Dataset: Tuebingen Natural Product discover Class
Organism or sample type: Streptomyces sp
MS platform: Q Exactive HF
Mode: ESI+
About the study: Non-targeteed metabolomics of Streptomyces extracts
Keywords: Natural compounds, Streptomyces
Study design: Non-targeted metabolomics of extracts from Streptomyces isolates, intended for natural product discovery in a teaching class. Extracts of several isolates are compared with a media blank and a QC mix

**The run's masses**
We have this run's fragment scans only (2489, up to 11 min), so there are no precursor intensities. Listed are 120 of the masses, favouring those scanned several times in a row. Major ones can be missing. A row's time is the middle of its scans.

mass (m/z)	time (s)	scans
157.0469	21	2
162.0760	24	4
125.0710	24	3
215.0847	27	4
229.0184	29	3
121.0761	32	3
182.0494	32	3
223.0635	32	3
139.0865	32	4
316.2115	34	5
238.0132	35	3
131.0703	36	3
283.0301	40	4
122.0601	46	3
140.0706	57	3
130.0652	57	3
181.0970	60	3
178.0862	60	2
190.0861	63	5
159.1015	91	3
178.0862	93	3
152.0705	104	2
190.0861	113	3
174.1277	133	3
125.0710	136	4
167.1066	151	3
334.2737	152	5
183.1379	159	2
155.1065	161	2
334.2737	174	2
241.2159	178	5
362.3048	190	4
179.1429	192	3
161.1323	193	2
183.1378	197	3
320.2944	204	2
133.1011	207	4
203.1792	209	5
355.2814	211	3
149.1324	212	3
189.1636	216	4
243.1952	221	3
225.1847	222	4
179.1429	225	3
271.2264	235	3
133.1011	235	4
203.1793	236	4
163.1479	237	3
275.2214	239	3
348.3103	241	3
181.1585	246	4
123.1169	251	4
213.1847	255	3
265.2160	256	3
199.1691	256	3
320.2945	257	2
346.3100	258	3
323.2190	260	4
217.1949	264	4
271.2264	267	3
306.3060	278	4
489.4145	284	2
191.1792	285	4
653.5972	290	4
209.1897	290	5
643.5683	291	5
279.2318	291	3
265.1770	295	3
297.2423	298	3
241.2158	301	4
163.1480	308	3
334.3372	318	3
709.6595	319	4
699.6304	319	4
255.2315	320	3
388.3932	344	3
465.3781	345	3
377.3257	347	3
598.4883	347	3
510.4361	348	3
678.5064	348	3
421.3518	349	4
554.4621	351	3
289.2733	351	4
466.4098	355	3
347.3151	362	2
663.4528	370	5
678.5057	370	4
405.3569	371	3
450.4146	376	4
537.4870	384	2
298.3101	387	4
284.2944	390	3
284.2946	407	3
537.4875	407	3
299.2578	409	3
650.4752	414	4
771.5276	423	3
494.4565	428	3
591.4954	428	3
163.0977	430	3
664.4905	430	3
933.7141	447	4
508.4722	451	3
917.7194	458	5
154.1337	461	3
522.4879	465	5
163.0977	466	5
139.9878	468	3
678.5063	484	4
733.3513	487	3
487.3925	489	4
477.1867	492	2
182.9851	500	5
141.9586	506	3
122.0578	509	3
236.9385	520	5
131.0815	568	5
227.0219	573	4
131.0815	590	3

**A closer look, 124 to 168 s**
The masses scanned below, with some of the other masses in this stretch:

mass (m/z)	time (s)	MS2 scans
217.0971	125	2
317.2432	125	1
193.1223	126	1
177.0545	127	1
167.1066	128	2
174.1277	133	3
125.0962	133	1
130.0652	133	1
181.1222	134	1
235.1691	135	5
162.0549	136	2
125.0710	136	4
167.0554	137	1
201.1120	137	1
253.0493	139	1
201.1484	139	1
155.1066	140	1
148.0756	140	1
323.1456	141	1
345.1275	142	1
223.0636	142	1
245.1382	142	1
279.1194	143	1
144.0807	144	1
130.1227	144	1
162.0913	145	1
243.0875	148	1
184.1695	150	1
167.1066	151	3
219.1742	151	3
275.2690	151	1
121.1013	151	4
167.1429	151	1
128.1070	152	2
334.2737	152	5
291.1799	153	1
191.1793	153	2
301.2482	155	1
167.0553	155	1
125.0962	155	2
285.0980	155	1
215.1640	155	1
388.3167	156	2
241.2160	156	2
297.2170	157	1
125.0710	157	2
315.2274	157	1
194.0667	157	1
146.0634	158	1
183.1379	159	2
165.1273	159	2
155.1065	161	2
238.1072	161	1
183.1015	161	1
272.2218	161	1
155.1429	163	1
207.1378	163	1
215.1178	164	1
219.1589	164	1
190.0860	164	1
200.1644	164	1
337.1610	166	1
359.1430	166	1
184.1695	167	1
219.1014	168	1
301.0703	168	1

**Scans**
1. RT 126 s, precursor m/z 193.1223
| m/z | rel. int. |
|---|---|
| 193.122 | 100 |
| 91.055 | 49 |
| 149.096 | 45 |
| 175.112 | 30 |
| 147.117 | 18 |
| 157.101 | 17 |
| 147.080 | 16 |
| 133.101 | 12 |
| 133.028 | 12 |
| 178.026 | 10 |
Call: The ion is C12H17O2+. (p = 1.00).
Fragment ions:
  91.055 C7H7+
  133.101 C10H13+ loss of C2H4O2
  147.080 C10H11O+ loss of C2H6O
  147.117 C11H15+ loss of CH2O2
  149.096 C10H13O+ loss of C2H4O
  157.101 C12H13+ loss of 2 H2O
  175.112 C12H15O+ loss of H2O
  193.122 C12H17O2+ precursor
Chance of each structure for C12H16O2 [M+H]+:
  Dimethylbenzylcarbinyl acetate, CC(=O)OC(C)(C)Cc1ccccc1: 23%
  6-phenylhexanoic acid, O=C(O)CCCCCc1ccccc1: 4%
  none of these: 73%

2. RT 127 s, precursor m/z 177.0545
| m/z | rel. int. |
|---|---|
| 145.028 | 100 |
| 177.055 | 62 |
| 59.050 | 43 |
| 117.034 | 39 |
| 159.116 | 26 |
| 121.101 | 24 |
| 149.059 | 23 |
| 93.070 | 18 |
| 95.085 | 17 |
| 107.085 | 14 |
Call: C10H9O3+; most likely C10H8O3 as [M+H]+. No structure assigned. (p = 0.90).
Fragment ions:
  93.070 C7H9+ loss of C3O3
  117.034 C8H5O+ loss of C2H4O2
  145.028 C9H5O2+ loss of CH4O
  149.059 C9H9O2+ loss of CO
  177.055 C10H9O3+ precursor

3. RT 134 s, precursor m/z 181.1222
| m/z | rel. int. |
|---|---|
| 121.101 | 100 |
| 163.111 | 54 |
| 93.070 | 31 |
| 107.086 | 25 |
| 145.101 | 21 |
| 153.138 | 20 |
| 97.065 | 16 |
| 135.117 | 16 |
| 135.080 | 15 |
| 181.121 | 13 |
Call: The ion is C11H17O2+. (p = 1.00).
Fragment ions:
  93.070 C7H9+ loss of C4H8O2
  97.065 C6H9O+ loss of C5H8O
  107.086 C8H11+ loss of C3H6O2
  121.101 C9H13+ loss of C2H4O2
  135.080 C9H11O+ loss of C2H6O
  135.117 C10H15+ loss of CH2O2
  145.101 C11H13+ loss of 2 H2O
  163.111 C11H15O+ loss of H2O
  181.121 C11H17O2+ precursor

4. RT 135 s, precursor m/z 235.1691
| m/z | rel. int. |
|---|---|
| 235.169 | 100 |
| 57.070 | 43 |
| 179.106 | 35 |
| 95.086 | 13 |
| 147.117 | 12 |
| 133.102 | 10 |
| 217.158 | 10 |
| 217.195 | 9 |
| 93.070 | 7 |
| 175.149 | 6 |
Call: C15H23O2+; most likely C15H22O2 as [M+H]+. No structure assigned. (p = 0.95).
Fragment ions:
  57.070 C4H9+
  93.070 C7H9+
  95.086 C7H11+
  133.102 C10H13+
  147.117 C11H15+ loss of C4H8O2
  175.149 C13H19+ loss of C2H4O2
  217.158 C15H21O+ loss of H2O
  235.169 C15H23O2+ precursor
Chance of each structure for C15H22O2 [M+H]+:
  3,5-Ditert-butyl-4-hydroxybenzaldehyde, CC(C)(C)c1cc(C=O)cc(C(C)(C)C)c1O: 18%
  3,5-Di-tert-butylsalicylaldehyde, CC(C)(C)c1cc(C=O)c(O)c(C(C)(C)C)c1: 13%
  3,5-Di-tert-butylbenzoic acid, CC(C)(C)c1cc(C(=O)O)cc(C(C)(C)C)c1: 4%
  none of these: 65%

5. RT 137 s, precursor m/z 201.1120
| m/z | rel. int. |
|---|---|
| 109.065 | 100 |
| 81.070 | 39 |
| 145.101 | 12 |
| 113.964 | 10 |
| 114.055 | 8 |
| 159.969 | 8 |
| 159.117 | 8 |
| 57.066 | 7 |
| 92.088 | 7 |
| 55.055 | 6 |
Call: The ion is C10H17O4+. (p = 1.00).
Fragment ions:
  55.055 C4H7+
  81.070 C6H9+
  109.065 C7H9O+ loss of C3H8O3

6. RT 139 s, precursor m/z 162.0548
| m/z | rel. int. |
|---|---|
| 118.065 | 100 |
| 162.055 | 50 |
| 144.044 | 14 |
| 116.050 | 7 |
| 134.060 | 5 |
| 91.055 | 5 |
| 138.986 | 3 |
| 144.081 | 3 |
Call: Indole-3-carboxylic acid, C9H7NO2, [M+H]+, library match (level 2). SMILES O=C(O)c1c[nH]c2ccccc12. (Organoheterocyclic compounds / Indoles and derivatives).
Fragment ions:
  91.055 C7H7+ loss of C2HNO2
  116.050 C8H6N+ loss of CH2O2
  118.065 C8H8N+ loss of CO2
  134.060 C8H8NO+ loss of CO
  144.044 C9H6NO+ loss of H2O
  162.055 C9H8NO2+ precursor

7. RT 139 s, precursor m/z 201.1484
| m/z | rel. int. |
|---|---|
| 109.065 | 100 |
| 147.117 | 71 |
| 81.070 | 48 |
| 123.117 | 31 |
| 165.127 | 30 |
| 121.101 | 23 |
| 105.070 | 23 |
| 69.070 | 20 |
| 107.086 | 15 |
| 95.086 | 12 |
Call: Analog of 10-Hydroxydecanoic acid (O=C(O)CCCCCCCCCO); mass difference +12.0000, +C. Ion C11H21O3+, neutral C11H20O3. The link is tentative.
Fragment ions:
  69.070 C5H9+
  81.070 C6H9+
  95.086 C7H11+
  105.070 C8H9+
  107.086 C8H11+
  109.065 C7H9O+
  121.101 C9H13+
  123.117 C9H15+ loss of C2H6O3
  147.117 C11H15+ loss of 3 H2O
  165.127 C11H17O+ loss of 2 H2O

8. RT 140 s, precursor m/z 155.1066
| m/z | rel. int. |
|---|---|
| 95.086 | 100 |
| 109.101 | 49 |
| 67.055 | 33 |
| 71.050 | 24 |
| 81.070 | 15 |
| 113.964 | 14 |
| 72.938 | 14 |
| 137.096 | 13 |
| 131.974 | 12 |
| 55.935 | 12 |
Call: The ion is C9H15O2+. (p = 1.00).
Fragment ions:
  67.055 C5H7+ loss of C4H8O2
  71.050 C4H7O+ loss of C5H8O
  81.070 C6H9+ loss of C3H6O2
  95.086 C7H11+ loss of C2H4O2
  109.101 C8H13+ loss of CH2O2
  137.096 C9H13O+ loss of H2O
Chance of each structure:
  5-pentyl-3H-furan-2-one, CCCCCC1=CCC(=O)O1 as [M+H]+: 9%
  4-oxononanoic acid, CCCCCC(=O)CCC(=O)O as [M+H-H2O]+: 6%
  none of these: 85%

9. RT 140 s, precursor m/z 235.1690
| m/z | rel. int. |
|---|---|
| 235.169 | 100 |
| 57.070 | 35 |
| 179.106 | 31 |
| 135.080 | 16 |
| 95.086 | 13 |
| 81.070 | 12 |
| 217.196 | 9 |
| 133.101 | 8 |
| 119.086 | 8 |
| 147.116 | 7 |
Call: C15H23O2+; most likely C15H22O2 as [M+H]+. No structure assigned. (p = 0.91). Class: Prenol lipids.
Fragment ions:
  57.070 C4H9+
  81.070 C6H9+
  95.086 C7H11+
  119.086 C9H11+
  133.101 C10H13+
  135.080 C9H11O+
  147.116 C11H15+ loss of C4H8O2
  179.106 C11H15O2+ loss of C4H8
  235.169 C15H23O2+ precursor

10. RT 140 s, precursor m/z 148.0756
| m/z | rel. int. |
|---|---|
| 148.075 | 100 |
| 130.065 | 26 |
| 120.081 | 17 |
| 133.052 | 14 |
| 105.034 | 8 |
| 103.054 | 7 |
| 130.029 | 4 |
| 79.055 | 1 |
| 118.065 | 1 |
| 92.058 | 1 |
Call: [M+H]+, C9H9NO, CC1C(O)=Nc2ccccc21, 3-methyl-2-oxindole [level 2] Isomers are not excluded. Compound class: Organoheterocyclic compounds > Indoles and derivatives.
Fragment ions:
  79.055 C6H7+ loss of C3H3NO
  103.054 C8H7+ loss of CH3NO
  105.034 C7H5O+ loss of C2H5N
  118.065 C8H8N+ loss of CH2O
  120.081 C8H10N+ loss of CO
  130.065 C9H8N+ loss of H2O
  133.052 C8H7NO+•
  148.075 C9H10NO+ precursor

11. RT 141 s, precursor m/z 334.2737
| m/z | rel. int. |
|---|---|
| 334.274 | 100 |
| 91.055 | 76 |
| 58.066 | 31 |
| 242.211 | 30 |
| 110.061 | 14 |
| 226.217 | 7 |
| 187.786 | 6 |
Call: C21H36NO2+; most likely C21H36NO2 as [M]+. No structure assigned. (p = 0.97). Class: Benzene and substituted derivatives.
Fragment ions:
  58.066 C3H8N+
  91.055 C7H7+
  110.061 C6H8NO+
  226.217 C14H28NO+
  242.211 C14H28NO2+ loss of C7H8
  334.274 C21H36NO2+ precursor
Chance of each structure for C21H36NO2 [M]+:
  C[N+](C)(CCCCCCCCCCCC(=O)O)Cc1ccccc1 (in silico): 20%
  none of these: 80%

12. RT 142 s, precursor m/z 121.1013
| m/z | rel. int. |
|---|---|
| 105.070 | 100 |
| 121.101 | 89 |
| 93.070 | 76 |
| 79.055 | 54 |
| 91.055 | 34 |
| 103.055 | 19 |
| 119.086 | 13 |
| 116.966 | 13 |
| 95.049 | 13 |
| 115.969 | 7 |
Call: The ion is C9H13+. (p = 1.00). Class: Benzene and substituted derivatives.
Fragment ions:
  79.055 C6H7+ loss of C3H6
  91.055 C7H7+ loss of C2H6
  93.070 C7H9+ loss of C2H4
  105.070 C8H9+ loss of CH4
  121.101 C9H13+ precursor

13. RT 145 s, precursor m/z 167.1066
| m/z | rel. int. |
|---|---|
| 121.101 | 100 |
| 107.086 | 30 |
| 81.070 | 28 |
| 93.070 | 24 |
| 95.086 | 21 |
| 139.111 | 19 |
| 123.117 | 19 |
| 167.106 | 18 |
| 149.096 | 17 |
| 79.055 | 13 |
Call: C10H15O2+; most likely C10H14O2 as [M+H]+. No structure assigned. (p = 0.77).
Fragment ions:
  79.055 C6H7+ loss of C4H8O2
  81.070 C6H9+ loss of C4H6O2
  93.070 C7H9+ loss of C3H6O2
  95.086 C7H11+ loss of C3H4O2
  107.086 C8H11+ loss of C2H4O2
  121.101 C9H13+ loss of CH2O2
  123.117 C9H15+ loss of CO2
  139.111 C9H15O+ loss of CO
  149.096 C10H13O+ loss of H2O
  167.106 C10H15O2+ precursor

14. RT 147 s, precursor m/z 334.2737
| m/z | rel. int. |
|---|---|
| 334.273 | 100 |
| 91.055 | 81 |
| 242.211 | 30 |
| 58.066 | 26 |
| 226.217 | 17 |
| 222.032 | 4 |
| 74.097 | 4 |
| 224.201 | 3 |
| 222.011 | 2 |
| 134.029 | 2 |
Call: C21H36NO2+; most likely C21H36NO2 as [M]+. No structure assigned. (p = 0.91).
Fragment ions:
  58.066 C3H8N+
  74.097 C4H12N+
  91.055 C7H7+
  224.201 C14H26NO+
  226.217 C14H28NO+
  334.273 C21H36NO2+ precursor
Chance of each structure for C21H36NO2 [M]+:
  C[N+](C)(CCCCCCCCCCCC(=O)O)Cc1ccccc1 (in silico): 22%
  none of these: 78%

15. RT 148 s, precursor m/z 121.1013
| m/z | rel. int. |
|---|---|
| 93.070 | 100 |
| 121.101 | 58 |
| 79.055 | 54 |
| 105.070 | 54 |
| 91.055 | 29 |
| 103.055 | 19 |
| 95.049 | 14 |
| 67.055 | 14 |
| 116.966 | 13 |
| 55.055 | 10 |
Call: The ion is C9H13+. (p = 1.00).
Fragment ions:
  55.055 C4H7+ loss of C5H6
  67.055 C5H7+ loss of C4H6
  79.055 C6H7+ loss of C3H6
  91.055 C7H7+ loss of C2H6
  93.070 C7H9+ loss of C2H4
  105.070 C8H9+ loss of CH4
  121.101 C9H13+ precursor

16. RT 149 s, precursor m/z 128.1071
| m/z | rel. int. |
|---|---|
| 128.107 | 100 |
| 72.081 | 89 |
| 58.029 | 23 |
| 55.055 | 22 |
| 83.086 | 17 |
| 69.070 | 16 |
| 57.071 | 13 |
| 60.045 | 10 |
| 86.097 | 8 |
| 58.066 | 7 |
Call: The ion is C7H14NO+. (p = 0.97).
Fragment ions:
  55.055 C4H7+ loss of C3H7NO
  57.071 C4H9+ loss of C3H5NO
  58.029 C2H4NO+ loss of C5H10
  58.066 C3H8N+ loss of C4H6O
  60.045 C2H6NO+ loss of C5H8
  69.070 C5H9+ loss of C2H5NO
  72.081 C4H10N+ loss of C3H4O
  83.086 C6H11+ loss of CH3NO
  86.097 C5H12N+ loss of C2H2O
  128.107 C7H14NO+ precursor

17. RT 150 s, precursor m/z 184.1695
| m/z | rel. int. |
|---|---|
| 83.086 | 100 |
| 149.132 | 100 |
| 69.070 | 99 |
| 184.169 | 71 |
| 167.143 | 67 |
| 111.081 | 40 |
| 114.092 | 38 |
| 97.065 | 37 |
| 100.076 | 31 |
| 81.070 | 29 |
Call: The ion is C11H22NO+. (p = 0.99).
Fragment ions:
  69.070 C5H9+
  81.070 C6H9+
  83.086 C6H11+
  97.065 C6H9O+ loss of C5H13N
  100.076 C5H10NO+ loss of C6H12
  111.081 C7H11O+ loss of C4H11N
  114.092 C6H12NO+ loss of C5H10
  149.132 C11H17+ loss of H2O + NH3
  167.143 C11H19O+ loss of NH3
  184.169 C11H22NO+ precursor
Chance of each structure for C11H23NO2 [M+H-H2O]+:
  3-hydroxyundecanamide, CCCCCCCCC(O)CC(N)=O: 23%
  none of these: 77%

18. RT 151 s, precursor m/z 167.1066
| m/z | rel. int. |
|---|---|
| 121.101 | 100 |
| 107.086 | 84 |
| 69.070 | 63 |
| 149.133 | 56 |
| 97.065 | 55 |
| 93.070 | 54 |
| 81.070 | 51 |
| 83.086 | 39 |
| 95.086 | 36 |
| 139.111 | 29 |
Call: The ion is C10H15O2+. (p = 0.99).
Fragment ions:
  69.070 C5H9+ loss of C5H6O2
  81.070 C6H9+ loss of C4H6O2
  83.086 C6H11+ loss of C4H4O2
  93.070 C7H9+ loss of C3H6O2
  95.086 C7H11+ loss of C3H4O2
  97.065 C6H9O+ loss of C4H6O
  107.086 C8H11+ loss of C2H4O2
  121.101 C9H13+ loss of CH2O2
  139.111 C9H15O+ loss of CO

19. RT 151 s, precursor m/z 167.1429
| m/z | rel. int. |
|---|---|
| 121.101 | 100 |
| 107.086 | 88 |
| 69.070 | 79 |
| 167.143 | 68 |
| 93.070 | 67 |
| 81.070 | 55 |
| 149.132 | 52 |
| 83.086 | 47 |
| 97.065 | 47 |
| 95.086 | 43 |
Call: The ion is C11H19O+. (p = 1.00).
Fragment ions:
  69.070 C5H9+ loss of C6H10O
  81.070 C6H9+ loss of C5H10O
  83.086 C6H11+ loss of C5H8O
  93.070 C7H9+ loss of C4H10O
  95.086 C7H11+ loss of C4H8O
  97.065 C6H9O+ loss of C5H10
  107.086 C8H11+ loss of C3H8O
  121.101 C9H13+ loss of C2H6O
  149.132 C11H17+ loss of H2O
  167.143 C11H19O+ precursor

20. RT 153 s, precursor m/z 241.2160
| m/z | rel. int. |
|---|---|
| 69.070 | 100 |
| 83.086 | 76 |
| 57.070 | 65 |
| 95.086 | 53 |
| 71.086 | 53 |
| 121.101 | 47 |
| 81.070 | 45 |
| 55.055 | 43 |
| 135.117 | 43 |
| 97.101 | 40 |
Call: The ion is C15H29O2+. (p = 1.00).
Fragment ions:
  55.055 C4H7+
  57.070 C4H9+
  69.070 C5H9+
  71.086 C5H11+
  81.070 C6H9+
  83.086 C6H11+
  95.086 C7H11+
  97.101 C7H13+
  121.101 C9H13+

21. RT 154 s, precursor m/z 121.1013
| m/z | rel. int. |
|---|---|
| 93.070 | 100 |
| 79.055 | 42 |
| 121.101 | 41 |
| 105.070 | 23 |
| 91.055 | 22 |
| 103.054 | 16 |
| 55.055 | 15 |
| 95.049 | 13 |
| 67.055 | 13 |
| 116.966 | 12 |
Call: The ion is C9H13+. (p = 1.00).
Fragment ions:
  55.055 C4H7+ loss of C5H6
  67.055 C5H7+ loss of C4H6
  79.055 C6H7+ loss of C3H6
  91.055 C7H7+ loss of C2H6
  93.070 C7H9+ loss of C2H4
  105.070 C8H9+ loss of CH4
  121.101 C9H13+ precursor

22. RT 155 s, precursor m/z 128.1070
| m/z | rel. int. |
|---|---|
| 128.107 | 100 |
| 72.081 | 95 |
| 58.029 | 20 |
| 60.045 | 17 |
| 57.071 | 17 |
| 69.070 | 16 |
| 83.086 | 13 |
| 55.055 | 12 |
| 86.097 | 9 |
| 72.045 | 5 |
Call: The ion is C7H14NO+. (p = 0.97).
Fragment ions:
  55.055 C4H7+ loss of C3H7NO
  57.071 C4H9+ loss of C3H5NO
  58.029 C2H4NO+ loss of C5H10
  60.045 C2H6NO+ loss of C5H8
  69.070 C5H9+ loss of C2H5NO
  72.045 C3H6NO+ loss of C4H8
  72.081 C4H10N+ loss of C3H4O
  83.086 C6H11+ loss of CH3NO
  86.097 C5H12N+ loss of C2H2O
  128.107 C7H14NO+ precursor

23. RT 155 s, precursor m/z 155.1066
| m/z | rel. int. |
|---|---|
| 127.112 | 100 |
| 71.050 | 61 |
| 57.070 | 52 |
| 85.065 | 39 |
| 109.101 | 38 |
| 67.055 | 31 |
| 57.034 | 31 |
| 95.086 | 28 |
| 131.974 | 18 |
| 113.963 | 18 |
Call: The ion is C9H15O2+. (p = 1.00).
Fragment ions:
  57.034 C3H5O+ loss of C6H10O
  57.070 C4H9+ loss of C5H6O2
  67.055 C5H7+ loss of C4H8O2
  71.050 C4H7O+ loss of C5H8O
  85.065 C5H9O+ loss of C4H6O
  95.086 C7H11+ loss of C2H4O2
  109.101 C8H13+ loss of CH2O2
  127.112 C8H15O+ loss of CO

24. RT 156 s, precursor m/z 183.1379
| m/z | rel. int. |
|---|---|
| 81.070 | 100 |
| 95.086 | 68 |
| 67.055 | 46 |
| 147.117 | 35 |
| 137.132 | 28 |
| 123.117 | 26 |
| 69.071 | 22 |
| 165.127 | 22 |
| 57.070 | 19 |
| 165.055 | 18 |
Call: The ion is C11H19O2+. (p = 1.00).
Fragment ions:
  57.070 C4H9+
  67.055 C5H7+
  69.071 C5H9+
  81.070 C6H9+
  95.086 C7H11+ loss of C4H8O2
  123.117 C9H15+ loss of C2H4O2
  137.132 C10H17+ loss of CH2O2
  147.117 C11H15+ loss of 2 H2O
  165.127 C11H17O+ loss of H2O

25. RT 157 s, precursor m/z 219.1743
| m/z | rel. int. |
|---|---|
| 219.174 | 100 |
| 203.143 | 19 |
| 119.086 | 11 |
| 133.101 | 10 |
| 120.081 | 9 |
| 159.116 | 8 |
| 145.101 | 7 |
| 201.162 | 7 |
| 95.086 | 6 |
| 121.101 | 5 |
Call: Formula only (level 4): ion C15H23O+; adduct uncertain.
Fragment ions:
  95.086 C7H11+
  119.086 C9H11+
  121.101 C9H13+ loss of C6H10O
  133.101 C10H13+ loss of C5H10O
  145.101 C11H13+ loss of C4H10O
  159.116 C12H15+ loss of C3H8O
  203.143 C14H19O+ loss of CH4
  219.174 C15H23O+ precursor

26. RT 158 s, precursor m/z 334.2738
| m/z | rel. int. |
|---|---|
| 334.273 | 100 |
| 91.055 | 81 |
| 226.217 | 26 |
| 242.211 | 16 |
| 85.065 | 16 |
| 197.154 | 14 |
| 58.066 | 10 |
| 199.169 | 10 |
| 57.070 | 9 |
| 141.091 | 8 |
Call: The ion is C21H36NO2+. (p = 0.99).
Fragment ions:
  57.070 C4H9+
  58.066 C3H8N+
  85.065 C5H9O+
  91.055 C7H7+
  141.091 C8H13O2+
  197.154 C12H21O2+
  199.169 C12H23O2+
  226.217 C14H28NO+
  242.211 C14H28NO2+ loss of C7H8
  334.273 C21H36NO2+ precursor

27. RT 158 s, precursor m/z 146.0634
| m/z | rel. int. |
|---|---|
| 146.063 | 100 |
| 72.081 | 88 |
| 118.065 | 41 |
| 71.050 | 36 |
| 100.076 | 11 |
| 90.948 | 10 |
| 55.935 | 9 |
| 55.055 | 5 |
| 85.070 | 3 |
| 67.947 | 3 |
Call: The ion is C6H12NOS+. May be an in-source fragment. (p = 0.97).
Fragment ions:
  55.055 C4H7+ loss of C2H5NOS
  71.050 C4H7O+ loss of C2H5NS
  72.081 C4H10N+ loss of C2H2OS
  100.076 C5H10NO+ loss of CH2S
  146.063 C6H12NOS+ precursor

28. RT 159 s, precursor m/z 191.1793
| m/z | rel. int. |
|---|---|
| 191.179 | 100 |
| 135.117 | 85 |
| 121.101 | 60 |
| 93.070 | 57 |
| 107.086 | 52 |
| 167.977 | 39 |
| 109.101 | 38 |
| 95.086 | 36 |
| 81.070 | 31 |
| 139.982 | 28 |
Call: The ion is C14H23+. (p = 1.00).
Fragment ions:
  81.070 C6H9+
  93.070 C7H9+ loss of C7H14
  95.086 C7H11+ loss of C7H12
  107.086 C8H11+ loss of C6H12
  109.101 C8H13+ loss of C6H10
  121.101 C9H13+ loss of C5H10
  135.117 C10H15+ loss of C4H8
  191.179 C14H23+ precursor

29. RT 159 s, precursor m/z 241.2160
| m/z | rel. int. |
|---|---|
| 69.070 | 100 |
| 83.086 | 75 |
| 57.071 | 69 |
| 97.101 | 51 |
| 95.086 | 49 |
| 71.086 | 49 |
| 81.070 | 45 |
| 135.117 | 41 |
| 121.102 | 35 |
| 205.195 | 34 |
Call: The ion is C15H29O2+. (p = 1.00).
Fragment ions:
  57.071 C4H9+
  69.070 C5H9+
  71.086 C5H11+
  81.070 C6H9+
  83.086 C6H11+
  95.086 C7H11+
  97.101 C7H13+
  121.102 C9H13+
  205.195 C15H25+ loss of 2 H2O

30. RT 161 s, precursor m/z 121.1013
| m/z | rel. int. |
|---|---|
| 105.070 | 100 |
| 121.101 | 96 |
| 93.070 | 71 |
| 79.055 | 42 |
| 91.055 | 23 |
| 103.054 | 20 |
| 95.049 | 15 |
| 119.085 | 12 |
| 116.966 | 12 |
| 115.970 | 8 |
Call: The ion is C9H13+. (p = 1.00). Class: Benzene and substituted derivatives.
Fragment ions:
  79.055 C6H7+ loss of C3H6
  91.055 C7H7+ loss of C2H6
  93.070 C7H9+ loss of C2H4
  105.070 C8H9+ loss of CH4
  121.101 C9H13+ precursor

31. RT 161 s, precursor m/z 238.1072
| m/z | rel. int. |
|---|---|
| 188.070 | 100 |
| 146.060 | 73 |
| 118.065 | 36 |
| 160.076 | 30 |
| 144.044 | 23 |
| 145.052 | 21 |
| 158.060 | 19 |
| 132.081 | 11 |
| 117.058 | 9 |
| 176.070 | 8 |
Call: C12H16NO4+; most likely C12H15NO4 as [M+H]+. No structure assigned. (p = 0.91).
Fragment ions:
  118.065 C8H8N+
  132.081 C9H10N+
  144.044 C9H6NO+
  145.052 C9H7NO+•
  146.060 C9H8NO+ loss of C3H8O3
  158.060 C10H8NO+
  160.076 C10H10NO+ loss of C2H6O3
  176.070 C10H10NO2+ loss of C2H6O2
  188.070 C11H10NO2+

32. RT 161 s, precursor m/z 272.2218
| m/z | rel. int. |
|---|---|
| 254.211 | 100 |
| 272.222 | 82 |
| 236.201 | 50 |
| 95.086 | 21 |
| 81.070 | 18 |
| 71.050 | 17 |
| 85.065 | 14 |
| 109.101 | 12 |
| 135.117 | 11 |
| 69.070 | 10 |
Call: C15H30NO3+; most likely C15H29NO3 as [M+H]+. No structure assigned. (p = 0.89).
Fragment ions:
  69.070 C5H9+
  71.050 C4H7O+
  81.070 C6H9+
  85.065 C5H9O+
  95.086 C7H11+
  109.101 C8H13+
  135.117 C10H15+
  236.201 C15H26NO+ loss of 2 H2O
  254.211 C15H28NO2+ loss of H2O
  272.222 C15H30NO3+ precursor
Chance of each structure for C15H29NO3 [M+H]+:
  15-amino-15-oxopentadecanoic acid, NC(=O)CCCCCCCCCCCCCC(=O)O (in silico): 16%
  none of these: 84%

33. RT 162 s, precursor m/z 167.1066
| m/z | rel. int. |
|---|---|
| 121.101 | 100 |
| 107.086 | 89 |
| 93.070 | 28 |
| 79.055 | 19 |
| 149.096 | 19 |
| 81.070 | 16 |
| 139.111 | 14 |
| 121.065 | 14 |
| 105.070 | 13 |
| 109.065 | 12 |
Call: The ion is C10H15O2+. (p = 1.00).
Fragment ions:
  79.055 C6H7+ loss of C4H8O2
  81.070 C6H9+ loss of C4H6O2
  93.070 C7H9+ loss of C3H6O2
  105.070 C8H9+ loss of C2H6O2
  107.086 C8H11+ loss of C2H4O2
  109.065 C7H9O+ loss of C3H6O
  121.065 C8H9O+ loss of C2H6O
  121.101 C9H13+ loss of CH2O2
  139.111 C9H15O+ loss of CO
  149.096 C10H13O+ loss of H2O

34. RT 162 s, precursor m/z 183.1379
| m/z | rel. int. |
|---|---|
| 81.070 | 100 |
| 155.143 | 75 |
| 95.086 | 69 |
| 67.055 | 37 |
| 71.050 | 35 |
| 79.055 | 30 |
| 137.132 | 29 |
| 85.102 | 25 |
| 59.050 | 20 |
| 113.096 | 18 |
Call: The ion is C11H19O2+. (p = 1.00).
Fragment ions:
  59.050 C3H7O+
  67.055 C5H7+
  71.050 C4H7O+
  79.055 C6H7+
  81.070 C6H9+
  85.102 C6H13+ loss of C5H6O2
  95.086 C7H11+ loss of C4H8O2
  113.096 C7H13O+ loss of C4H6O
  137.132 C10H17+ loss of CH2O2
  155.143 C10H19O+ loss of CO

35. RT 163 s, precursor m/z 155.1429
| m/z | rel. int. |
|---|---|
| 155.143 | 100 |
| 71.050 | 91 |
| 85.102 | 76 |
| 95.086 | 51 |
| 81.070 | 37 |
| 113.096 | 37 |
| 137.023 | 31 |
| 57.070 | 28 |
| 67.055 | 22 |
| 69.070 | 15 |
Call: The ion is C10H19O+. May be an in-source fragment. (p = 1.00).
Fragment ions:
  57.070 C4H9+ loss of C6H10O
  67.055 C5H7+ loss of C5H12O
  69.070 C5H9+ loss of C5H10O
  71.050 C4H7O+ loss of C6H12
  81.070 C6H9+ loss of C4H10O
  85.102 C6H13+ loss of C4H6O
  95.086 C7H11+ loss of C3H8O
  113.096 C7H13O+ loss of C3H6
  155.143 C10H19O+ precursor

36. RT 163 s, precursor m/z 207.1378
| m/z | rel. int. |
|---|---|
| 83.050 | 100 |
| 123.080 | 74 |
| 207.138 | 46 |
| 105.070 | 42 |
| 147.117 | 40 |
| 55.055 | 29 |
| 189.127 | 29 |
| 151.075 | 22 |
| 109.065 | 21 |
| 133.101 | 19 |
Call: The ion is C13H19O2+. (p = 1.00).
Fragment ions:
  55.055 C4H7+
  83.050 C5H7O+
  105.070 C8H9+
  109.065 C7H9O+ loss of C6H10O
  123.080 C8H11O+ loss of C5H8O
  133.101 C10H13+ loss of C3H6O2
  147.117 C11H15+ loss of C2H4O2
  151.075 C9H11O2+ loss of C4H8
  189.127 C13H17O+ loss of H2O
  207.138 C13H19O2+ precursor

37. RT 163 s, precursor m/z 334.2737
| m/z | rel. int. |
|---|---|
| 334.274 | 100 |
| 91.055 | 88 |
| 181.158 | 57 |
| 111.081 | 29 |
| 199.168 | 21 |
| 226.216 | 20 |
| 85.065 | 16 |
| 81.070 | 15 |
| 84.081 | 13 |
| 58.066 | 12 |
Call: The ion is C21H36NO2+. (p = 0.99). Class: Benzene and substituted derivatives.
Fragment ions:
  58.066 C3H8N+
  81.070 C6H9+
  84.081 C5H10N+
  85.065 C5H9O+
  91.055 C7H7+
  111.081 C7H11O+
  181.158 C12H21O+
  226.216 C14H28NO+
  334.274 C21H36NO2+ precursor

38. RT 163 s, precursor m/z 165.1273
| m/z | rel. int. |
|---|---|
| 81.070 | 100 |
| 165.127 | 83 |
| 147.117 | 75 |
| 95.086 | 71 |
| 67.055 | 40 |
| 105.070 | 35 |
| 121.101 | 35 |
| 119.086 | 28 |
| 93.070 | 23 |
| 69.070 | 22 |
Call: The ion is C11H17O+. (p = 1.00). Class: Organooxygen compounds.
Fragment ions:
  67.055 C5H7+ loss of C6H10O
  69.070 C5H9+ loss of C6H8O
  81.070 C6H9+ loss of C5H8O
  93.070 C7H9+ loss of C4H8O
  95.086 C7H11+ loss of C4H6O
  105.070 C8H9+ loss of C3H8O
  119.086 C9H11+ loss of C2H6O
  121.101 C9H13+ loss of C2H4O
  147.117 C11H15+ loss of H2O
  165.127 C11H17O+ precursor

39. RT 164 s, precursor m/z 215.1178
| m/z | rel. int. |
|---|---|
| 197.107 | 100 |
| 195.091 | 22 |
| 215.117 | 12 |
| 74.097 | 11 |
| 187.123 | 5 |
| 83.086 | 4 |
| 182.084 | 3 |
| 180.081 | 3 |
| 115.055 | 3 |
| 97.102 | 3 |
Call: C13H15N2O+; most likely C13H14N2O as [M+H]+. No structure assigned. (p = 0.99).
Fragment ions:
  187.123 C12H15N2+ loss of CO
  197.107 C13H13N2+ loss of H2O
  215.117 C13H15N2O+ precursor
Chance of each structure for C13H14N2O [M+H]+:
  Velnacrine, Nc1c2c(nc3ccccc13)CCCC2O: 10%
  Hydroxytacrine, Nc1c2c(nc3ccccc13)C(O)CCC2: 9%
  Fenyramidol, OC(CNc1ccccn1)c1ccccc1: 3%
  none of these: 78%

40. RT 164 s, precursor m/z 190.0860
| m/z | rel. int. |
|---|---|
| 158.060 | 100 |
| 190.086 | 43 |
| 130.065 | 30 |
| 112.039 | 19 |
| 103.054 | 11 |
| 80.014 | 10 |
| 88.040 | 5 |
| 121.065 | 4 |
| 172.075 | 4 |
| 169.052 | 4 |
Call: C11H12NO2+; most likely C11H11NO2 as [M+H]+. No structure assigned. (p = 0.86).
Fragment ions:
  80.014 C4H2NO+
  88.040 C3H6NO2+
  103.054 C8H7+ loss of C3H5NO2
  112.039 C5H6NO2+ loss of C6H6
  121.065 C8H9O+ loss of C3H3NO
  130.065 C9H8N+ loss of C2H4O2
  158.060 C10H8NO+ loss of CH4O
  172.075 C11H10NO+ loss of H2O
  190.086 C11H12NO2+ precursor
Chance of each structure for C11H11NO2 [M+H]+:
  methyl 2-cyano-3-phenylpropanoate, COC(=O)C(C#N)Cc1ccccc1: 13%
  none of these: 87%

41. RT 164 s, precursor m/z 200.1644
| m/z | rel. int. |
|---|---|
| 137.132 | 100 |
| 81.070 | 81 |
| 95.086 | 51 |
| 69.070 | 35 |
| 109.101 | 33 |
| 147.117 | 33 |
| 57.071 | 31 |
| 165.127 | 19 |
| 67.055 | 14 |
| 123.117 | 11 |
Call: C11H22NO2+; most likely C11H18O2 as [M+NH4]+. No structure assigned. (p = 0.93).
Fragment ions:
  57.071 C4H9+
  67.055 C5H7+
  69.070 C5H9+
  81.070 C6H9+
  95.086 C7H11+
  109.101 C8H13+ loss of C3H9NO2
  123.117 C9H15+ loss of C2H7NO2
  137.132 C10H17+ loss of CH5NO2
  147.117 C11H15+ loss of 2 H2O + NH3
  165.127 C11H17O+ loss of H2O + NH3

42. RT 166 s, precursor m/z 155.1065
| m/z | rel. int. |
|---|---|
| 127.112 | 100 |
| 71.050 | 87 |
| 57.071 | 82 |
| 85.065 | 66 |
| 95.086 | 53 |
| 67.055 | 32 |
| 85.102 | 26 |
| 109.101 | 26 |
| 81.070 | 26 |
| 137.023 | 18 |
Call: The ion is C9H15O2+. (p = 1.00).
Fragment ions:
  57.071 C4H9+ loss of C5H6O2
  67.055 C5H7+ loss of C4H8O2
  71.050 C4H7O+ loss of C5H8O
  81.070 C6H9+ loss of C3H6O2
  85.065 C5H9O+ loss of C4H6O
  85.102 C6H13+ loss of C3H2O2
  95.086 C7H11+ loss of C2H4O2
  109.101 C8H13+ loss of CH2O2
  127.112 C8H15O+ loss of CO

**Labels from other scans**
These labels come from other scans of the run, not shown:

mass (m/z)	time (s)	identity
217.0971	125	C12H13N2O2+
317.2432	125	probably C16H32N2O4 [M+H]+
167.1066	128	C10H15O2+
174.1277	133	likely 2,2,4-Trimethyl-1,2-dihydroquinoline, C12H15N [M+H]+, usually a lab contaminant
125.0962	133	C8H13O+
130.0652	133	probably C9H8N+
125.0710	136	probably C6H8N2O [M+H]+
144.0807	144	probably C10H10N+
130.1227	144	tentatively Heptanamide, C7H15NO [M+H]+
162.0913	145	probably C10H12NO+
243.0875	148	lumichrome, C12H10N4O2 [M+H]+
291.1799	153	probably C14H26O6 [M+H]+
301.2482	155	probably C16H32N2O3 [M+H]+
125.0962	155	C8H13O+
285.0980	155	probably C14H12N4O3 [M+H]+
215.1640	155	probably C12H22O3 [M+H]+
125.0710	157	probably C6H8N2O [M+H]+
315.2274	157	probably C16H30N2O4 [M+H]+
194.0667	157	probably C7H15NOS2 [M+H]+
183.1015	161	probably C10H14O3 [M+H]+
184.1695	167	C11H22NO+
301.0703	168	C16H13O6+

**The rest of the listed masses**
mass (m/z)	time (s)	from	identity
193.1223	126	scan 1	C12H17O2+
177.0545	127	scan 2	probably C10H8O3 [M+H]+
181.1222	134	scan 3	C11H17O2+
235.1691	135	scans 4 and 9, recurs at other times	probably C15H22O2 [M+H]+ (perhaps background, or a peak's tail)
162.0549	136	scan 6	putatively Indole-3-carboxylic acid, C9H7NO2 [M+H]+
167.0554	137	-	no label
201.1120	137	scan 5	C10H17O4+
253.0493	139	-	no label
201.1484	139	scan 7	C11H21O3+
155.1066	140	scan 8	C9H15O2+
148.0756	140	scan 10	putatively 3-methyl-2-oxindole, C9H9NO [M+H]+
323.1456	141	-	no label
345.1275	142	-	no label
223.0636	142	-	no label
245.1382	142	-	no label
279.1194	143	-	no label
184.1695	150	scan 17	C11H22NO+
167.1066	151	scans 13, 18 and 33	probably C10H14O2 [M+H]+
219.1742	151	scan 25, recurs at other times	C15H23O+ (perhaps background, or a peak's tail)
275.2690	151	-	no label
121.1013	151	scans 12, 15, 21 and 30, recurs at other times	C9H13+ (perhaps background, or a peak's tail)
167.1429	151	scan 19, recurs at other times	C11H19O+ (perhaps background, or a peak's tail)
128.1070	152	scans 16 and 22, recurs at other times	C7H14NO+ (perhaps background, or a peak's tail)
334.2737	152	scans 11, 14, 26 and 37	probably C21H36NO2 [M]+
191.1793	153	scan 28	C14H23+
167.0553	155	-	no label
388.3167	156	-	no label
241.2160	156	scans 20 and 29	C15H29O2+
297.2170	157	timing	probably [M+H-H2O]+ of the molecule that gives 315.2274 (C16H30N2O4)
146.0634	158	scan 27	C6H12NOS+
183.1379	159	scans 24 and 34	C11H19O2+
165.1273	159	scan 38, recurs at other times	C11H17O+ (perhaps background, or a peak's tail)
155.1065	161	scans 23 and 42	C9H15O2+
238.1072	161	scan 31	probably C12H15NO4 [M+H]+
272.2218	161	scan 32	probably C15H29NO3 [M+H]+
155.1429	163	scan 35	C10H19O+
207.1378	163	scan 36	C13H19O2+
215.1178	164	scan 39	probably C13H14N2O [M+H]+
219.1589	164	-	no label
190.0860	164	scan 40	probably C11H11NO2 [M+H]+
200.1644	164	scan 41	probably C11H18O2 [M+NH4]+
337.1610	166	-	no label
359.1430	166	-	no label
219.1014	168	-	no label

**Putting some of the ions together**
- At 157 s, 2 masses probably come from one molecule, C16H30N2O4: 315.2274 [M+H]+ and 297.2170 [M+H-H2O]+.